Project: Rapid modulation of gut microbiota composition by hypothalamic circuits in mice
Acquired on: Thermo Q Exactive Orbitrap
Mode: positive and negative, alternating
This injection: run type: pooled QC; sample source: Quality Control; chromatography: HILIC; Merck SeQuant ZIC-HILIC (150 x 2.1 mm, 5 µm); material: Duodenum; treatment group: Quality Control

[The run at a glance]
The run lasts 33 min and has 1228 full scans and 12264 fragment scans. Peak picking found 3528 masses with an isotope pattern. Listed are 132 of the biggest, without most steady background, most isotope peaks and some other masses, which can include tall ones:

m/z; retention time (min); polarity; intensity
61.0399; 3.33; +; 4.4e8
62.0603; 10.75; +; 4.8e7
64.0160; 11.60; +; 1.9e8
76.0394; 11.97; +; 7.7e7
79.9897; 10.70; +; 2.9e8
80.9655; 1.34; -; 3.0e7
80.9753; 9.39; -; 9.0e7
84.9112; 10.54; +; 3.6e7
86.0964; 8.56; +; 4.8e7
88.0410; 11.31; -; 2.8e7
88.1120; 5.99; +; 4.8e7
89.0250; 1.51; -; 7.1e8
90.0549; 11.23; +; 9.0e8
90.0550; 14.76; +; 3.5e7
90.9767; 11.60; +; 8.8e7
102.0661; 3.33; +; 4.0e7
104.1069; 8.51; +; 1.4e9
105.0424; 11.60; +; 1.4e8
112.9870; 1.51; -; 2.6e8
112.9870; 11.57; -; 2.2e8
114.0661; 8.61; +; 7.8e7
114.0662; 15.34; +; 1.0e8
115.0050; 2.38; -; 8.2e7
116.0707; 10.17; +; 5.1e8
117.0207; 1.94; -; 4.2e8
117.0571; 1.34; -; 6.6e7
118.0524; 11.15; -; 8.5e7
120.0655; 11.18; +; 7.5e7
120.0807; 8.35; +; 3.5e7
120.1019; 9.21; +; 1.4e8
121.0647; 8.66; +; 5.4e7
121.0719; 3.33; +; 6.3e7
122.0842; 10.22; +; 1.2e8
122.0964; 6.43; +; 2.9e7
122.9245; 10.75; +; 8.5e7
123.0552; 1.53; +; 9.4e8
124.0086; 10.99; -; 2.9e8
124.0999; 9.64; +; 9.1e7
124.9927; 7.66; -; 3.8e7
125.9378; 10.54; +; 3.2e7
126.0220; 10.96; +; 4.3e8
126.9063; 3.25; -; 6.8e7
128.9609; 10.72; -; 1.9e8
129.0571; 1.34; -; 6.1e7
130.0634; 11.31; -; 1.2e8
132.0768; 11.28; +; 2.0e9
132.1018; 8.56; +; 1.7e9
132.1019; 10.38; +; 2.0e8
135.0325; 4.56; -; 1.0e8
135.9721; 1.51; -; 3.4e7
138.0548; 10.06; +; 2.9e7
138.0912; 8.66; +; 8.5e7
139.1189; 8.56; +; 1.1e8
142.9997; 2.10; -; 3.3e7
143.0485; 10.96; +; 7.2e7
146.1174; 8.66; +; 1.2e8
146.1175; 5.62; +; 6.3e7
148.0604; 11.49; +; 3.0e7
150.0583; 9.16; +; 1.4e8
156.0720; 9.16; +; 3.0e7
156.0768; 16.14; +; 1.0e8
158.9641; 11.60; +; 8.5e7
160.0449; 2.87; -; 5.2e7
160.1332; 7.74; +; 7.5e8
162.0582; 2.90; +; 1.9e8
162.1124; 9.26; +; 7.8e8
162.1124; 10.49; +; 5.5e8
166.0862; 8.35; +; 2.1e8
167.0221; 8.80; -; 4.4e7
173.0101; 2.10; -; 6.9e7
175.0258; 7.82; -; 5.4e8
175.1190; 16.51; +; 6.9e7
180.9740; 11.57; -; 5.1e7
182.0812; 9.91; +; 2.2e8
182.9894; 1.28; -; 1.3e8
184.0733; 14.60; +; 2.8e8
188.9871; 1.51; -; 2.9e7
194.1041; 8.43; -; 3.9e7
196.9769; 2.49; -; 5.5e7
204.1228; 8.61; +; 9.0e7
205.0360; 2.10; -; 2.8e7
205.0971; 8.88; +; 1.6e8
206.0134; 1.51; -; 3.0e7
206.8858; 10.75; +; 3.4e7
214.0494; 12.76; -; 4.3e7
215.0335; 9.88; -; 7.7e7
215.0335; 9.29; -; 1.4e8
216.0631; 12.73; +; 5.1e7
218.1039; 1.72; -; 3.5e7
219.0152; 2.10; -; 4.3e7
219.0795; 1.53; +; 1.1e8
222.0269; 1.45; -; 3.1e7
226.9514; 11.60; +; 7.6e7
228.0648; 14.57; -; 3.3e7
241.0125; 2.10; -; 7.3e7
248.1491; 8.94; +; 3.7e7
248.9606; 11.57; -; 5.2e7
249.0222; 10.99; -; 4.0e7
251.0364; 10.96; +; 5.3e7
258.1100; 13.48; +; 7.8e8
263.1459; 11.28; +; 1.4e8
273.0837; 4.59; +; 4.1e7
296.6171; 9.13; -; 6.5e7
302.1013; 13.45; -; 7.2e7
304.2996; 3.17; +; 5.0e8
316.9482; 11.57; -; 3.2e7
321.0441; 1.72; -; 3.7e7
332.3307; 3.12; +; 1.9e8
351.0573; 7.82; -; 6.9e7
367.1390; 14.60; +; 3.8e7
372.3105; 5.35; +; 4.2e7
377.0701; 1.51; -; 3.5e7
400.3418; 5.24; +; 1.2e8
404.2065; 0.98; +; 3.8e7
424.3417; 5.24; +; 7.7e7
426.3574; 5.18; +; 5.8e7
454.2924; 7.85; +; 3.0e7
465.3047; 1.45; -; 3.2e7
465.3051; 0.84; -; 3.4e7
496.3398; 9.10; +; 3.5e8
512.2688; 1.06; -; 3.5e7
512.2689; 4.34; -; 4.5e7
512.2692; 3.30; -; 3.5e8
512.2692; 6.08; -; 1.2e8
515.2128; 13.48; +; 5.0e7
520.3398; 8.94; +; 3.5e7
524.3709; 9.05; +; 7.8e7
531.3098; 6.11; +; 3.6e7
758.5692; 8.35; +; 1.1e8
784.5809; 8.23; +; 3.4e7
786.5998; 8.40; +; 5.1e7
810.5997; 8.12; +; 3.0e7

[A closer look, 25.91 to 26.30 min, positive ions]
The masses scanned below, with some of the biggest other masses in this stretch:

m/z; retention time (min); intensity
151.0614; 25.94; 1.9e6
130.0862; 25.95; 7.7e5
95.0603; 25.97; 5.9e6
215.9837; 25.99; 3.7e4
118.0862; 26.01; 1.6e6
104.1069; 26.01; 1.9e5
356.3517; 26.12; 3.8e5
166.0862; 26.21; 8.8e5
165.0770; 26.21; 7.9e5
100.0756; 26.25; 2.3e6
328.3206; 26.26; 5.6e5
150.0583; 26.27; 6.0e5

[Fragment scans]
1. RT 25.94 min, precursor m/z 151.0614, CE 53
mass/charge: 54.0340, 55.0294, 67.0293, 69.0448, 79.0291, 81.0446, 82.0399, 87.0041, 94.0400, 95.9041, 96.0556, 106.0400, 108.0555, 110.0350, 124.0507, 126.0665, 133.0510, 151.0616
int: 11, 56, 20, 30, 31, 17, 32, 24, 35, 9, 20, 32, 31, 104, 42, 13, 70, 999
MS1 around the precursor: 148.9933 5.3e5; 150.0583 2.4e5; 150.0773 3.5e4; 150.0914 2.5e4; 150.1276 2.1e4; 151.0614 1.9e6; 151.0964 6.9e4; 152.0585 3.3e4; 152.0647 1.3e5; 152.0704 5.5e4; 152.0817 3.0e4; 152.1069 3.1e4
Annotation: Ion formula C6H7N4O+; adduct and structure open. (p = 1.00). Class: Imidazopyrimidines.
Peaks:
151.0616: precursor
133.0510: C6H5N4+ (H2O lost)
124.0507: C5H6N3O+ (HCN lost)
110.0350: C4H4N3O+ (C2H3N lost)
108.0555: C5H6N3+ (HNCO lost)
106.0400: C5H4N3+ (CH3NO lost)
96.0556: C4H6N3+ (C2HNO lost)
94.0400: C4H4N3+ (C2H3NO lost)
82.0399: C3H4N3+ (C3H3NO lost)
81.0446: C4H5N2+ (C2H2N2O lost)
79.0291: C4H3N2+ (C2H4N2O lost)
69.0448: C3H5N2+ (C3H2N2O lost)
67.0293: C3H3N2+ (C3H4N2O lost)
55.0294: C2H3N2+ (C4H4N2O lost)
54.0340: C3H4N+ (C3H3N3O lost)

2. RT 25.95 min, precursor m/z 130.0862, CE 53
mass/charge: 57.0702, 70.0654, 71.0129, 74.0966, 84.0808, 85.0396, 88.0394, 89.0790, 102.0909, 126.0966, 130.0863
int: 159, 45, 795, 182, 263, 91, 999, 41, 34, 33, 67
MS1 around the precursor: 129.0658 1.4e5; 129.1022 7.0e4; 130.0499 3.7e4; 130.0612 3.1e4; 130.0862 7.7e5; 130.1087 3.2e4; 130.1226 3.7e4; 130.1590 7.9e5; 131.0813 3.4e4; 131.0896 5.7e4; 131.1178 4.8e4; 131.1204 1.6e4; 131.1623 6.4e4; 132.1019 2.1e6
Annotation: C6H12NO2+; most likely C6H11NO2 as [M+H]+. No structure assigned. (p = 0.95).
Peaks:
130.0863: precursor
88.0394: C3H6NO2+ (C3H6 lost)
84.0808: C5H10N+ (CH2O2 lost)
74.0966: C4H12N+ (C2O2 lost)
71.0129: C3H3O2+ (C3H9N lost)
70.0654: C4H8N+ (C2H4O2 lost)
57.0702: C4H9+ (C2H3NO2 lost)
Ranked candidates for C6H11NO2 [M+H]+:
CC(C)NC(=O)C=CO (in silico), p=0.09
3-propoxyprop-2-enamide, CCCOC=CC(N)=O, p=0.03
3-hydroxy-N-propylprop-2-enamide, CCCNC(=O)C=CO, p=0.03
none of these, p=0.85

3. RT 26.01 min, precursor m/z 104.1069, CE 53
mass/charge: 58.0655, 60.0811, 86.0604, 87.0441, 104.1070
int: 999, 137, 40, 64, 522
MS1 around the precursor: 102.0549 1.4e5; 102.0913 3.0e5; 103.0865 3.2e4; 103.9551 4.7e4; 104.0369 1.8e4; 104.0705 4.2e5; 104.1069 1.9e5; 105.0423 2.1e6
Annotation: Ion formula C5H14NO+; adduct and structure open. (p = 1.00). Class: Organonitrogen compounds.
Peaks:
104.1070: precursor
60.0811: C3H10N+ (C2H4O lost)
58.0655: C3H8N+ (C2H6O lost)

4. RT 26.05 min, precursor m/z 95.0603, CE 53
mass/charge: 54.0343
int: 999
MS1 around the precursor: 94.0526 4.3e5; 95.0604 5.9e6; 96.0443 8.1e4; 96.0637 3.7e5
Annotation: Ion formula C5H7N2+; adduct and structure open. (p = 1.00).
Peaks:
54.0343: C3H4N+ (C2H3N lost)

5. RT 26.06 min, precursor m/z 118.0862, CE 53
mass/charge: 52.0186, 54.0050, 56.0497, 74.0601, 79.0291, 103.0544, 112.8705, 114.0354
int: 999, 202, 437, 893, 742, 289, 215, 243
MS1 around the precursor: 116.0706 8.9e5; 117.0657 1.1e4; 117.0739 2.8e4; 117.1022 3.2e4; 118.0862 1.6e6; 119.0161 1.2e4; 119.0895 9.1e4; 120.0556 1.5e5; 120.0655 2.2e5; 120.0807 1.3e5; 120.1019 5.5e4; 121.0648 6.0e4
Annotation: Ion formula C5H12NO2+; adduct and structure open. (p = 0.99).
Peaks:
74.0601: C3H8NO+ (C2H4O lost)
56.0497: C3H6N+ (C2H6O2 lost)
52.0186: C3H2N+

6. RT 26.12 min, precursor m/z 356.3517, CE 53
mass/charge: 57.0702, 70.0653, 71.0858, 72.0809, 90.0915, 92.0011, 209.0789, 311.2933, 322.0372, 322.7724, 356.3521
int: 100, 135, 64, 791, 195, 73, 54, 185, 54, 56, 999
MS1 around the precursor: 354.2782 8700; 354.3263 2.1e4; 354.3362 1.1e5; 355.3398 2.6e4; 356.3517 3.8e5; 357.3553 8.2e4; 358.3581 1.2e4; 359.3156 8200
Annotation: C22H46NO2+; most likely C22H45NO2 as [M+H]+. No structure assigned. (p = 0.98). Class: Fatty Acyls.
Peaks:
356.3521: precursor
90.0915: C4H12NO+
72.0809: C4H10N+
71.0858: C5H11+
70.0653: C4H8N+
57.0702: C4H9+
Ranked candidates for C22H45NO2 [M+H]+:
2-(dimethylamino)ethyl octadecanoate, CCCCCCCCCCCCCCCCCC(=O)OCCN(C)C, p=0.28
1-(dimethylamino)ethyl octadecanoate, CCCCCCCCCCCCCCCCCC(=O)OC(C)N(C)C, p=0.04
none of these, p=0.68

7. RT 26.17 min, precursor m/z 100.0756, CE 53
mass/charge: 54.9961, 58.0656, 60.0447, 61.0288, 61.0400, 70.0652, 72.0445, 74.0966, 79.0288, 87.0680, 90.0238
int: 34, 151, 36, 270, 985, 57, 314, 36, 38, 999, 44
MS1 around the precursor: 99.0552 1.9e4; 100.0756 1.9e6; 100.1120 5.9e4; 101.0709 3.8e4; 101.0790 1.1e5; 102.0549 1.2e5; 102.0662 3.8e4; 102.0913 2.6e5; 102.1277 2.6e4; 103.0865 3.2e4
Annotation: Ion formula C5H10NO+; adduct and structure open. (p = 0.90).
Peaks:
72.0445: C3H6NO+ (C2H4 lost)
70.0652: C4H8N+ (CH2O lost)
58.0656: C3H8N+ (C2H2O lost)

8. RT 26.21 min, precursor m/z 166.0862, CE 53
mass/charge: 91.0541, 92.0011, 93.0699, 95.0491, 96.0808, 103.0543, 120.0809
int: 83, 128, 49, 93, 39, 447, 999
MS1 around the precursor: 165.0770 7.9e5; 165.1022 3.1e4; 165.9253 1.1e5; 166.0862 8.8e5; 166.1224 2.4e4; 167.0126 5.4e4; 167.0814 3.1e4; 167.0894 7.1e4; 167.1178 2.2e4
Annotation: C9H11NO2, seen as [M+H]+. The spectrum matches Phenylalanine, NC(Cc1ccccc1)C(=O)O (MSI level 2). (Carboxylic acids and derivatives).
Peaks:
120.0809: C8H10N+ phenylalanine immonium
103.0543: C8H7+ (CH5NO2 lost)
95.0491: C6H7O+ (C3H5NO lost)
93.0699: C7H9+ from *Cc1ccccc1
91.0541: C7H7+ benzyl/tropylium

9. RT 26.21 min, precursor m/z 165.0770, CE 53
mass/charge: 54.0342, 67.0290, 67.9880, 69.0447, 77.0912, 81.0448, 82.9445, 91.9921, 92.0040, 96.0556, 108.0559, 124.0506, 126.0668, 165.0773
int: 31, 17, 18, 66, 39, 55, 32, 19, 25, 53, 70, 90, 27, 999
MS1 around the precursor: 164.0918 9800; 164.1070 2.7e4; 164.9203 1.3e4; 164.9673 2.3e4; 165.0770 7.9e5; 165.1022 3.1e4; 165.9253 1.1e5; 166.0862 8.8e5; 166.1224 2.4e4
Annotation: Ion formula C7H9N4O+; adduct and structure open. (p = 1.00). Class: Imidazopyrimidines.
Peaks:
165.0773: precursor
126.0668: C5H8N3O+ (C2HN lost)
124.0506: C5H6N3O+ (C2H3N lost)
108.0559: C5H6N3+ (C2H3NO lost)
96.0556: C4H6N3+ (C3H3NO lost)
81.0448: C4H5N2+ (C3H4N2O lost)
69.0447: C3H5N2+ (C4H4N2O lost)
67.0290: C3H3N2+ (C4H6N2O lost)
54.0342: C3H4N+

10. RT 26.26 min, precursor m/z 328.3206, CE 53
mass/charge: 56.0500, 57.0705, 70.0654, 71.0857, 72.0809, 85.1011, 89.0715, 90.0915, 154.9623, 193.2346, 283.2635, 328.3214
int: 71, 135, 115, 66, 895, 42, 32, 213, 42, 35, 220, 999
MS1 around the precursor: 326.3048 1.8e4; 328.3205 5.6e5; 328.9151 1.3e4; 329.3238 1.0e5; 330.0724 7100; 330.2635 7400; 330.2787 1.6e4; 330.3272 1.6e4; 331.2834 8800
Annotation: C20H42NO2+; most likely C20H41NO2 as [M+H]+. No structure assigned. (p = 0.97). Class: Fatty Acyls.
Peaks:
328.3214: precursor
283.2635: C18H35O2+ (C2H7N lost)
90.0915: C4H12NO+
85.1011: C6H13+
72.0809: C4H10N+
71.0857: C5H11+
70.0654: C4H8N+
57.0705: C4H9+
56.0500: C3H6N+
Ranked candidates for C20H41NO2 [M+H]+:
2-(dimethylamino)ethyl hexadecanoate, CCCCCCCCCCCCCCCC(=O)OCCN(C)C, p=0.16
1-(dimethylamino)ethyl hexadecanoate, CCCCCCCCCCCCCCCC(=O)OC(C)N(C)C, p=0.09
none of these, p=0.75

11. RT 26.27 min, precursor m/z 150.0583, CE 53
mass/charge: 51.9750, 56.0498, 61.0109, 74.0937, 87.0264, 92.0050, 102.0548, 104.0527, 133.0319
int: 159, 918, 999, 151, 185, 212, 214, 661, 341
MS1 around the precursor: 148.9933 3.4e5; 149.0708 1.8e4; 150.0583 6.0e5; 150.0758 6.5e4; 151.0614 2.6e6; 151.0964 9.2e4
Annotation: C5H11NO2S, seen as [M+H]+. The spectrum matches Methionine, CSCCC(N)C(=O)O (MSI level 2). Compound class: Organic acids and derivatives / Carboxylic acids and derivatives.
Peaks:
133.0319: C5H9O2S+ (NH3 lost)
104.0527: C4H10NS+ (CH2O2 lost)
102.0548: C4H8NO2+ (CH4S lost)
87.0264: C4H7S+ (CH5NO2 lost)
61.0109: C2H5S+ (C3H7NO2 lost)
56.0498: C3H6N+ (C2H6O2S lost)

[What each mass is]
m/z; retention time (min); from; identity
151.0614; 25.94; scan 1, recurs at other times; C6H7N4O+ (perhaps background, or a peak's tail)
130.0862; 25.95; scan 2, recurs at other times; probably C6H11NO2 [M+H]+ (perhaps background, or a peak's tail)
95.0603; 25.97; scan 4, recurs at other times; C5H7N2+ (perhaps background, or a peak's tail)
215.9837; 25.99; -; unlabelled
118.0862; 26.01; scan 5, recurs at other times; C5H12NO2+ (perhaps background, or a peak's tail)
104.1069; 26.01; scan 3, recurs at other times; C5H14NO+ (perhaps background, or a peak's tail)
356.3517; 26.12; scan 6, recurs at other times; probably C22H45NO2 [M+H]+ (perhaps background, or a peak's tail)
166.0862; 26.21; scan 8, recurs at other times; putatively Phenylalanine, C9H11NO2 [M+H]+ (perhaps background, or a peak's tail)
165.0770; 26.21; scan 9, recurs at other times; C7H9N4O+ (perhaps background, or a peak's tail)
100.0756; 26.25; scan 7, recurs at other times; C5H10NO+ (perhaps background, or a peak's tail)
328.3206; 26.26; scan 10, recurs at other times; probably C20H41NO2 [M+H]+ (perhaps background, or a peak's tail)
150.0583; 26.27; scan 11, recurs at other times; putatively Methionine, C5H11NO2S [M+H]+ (perhaps background, or a peak's tail)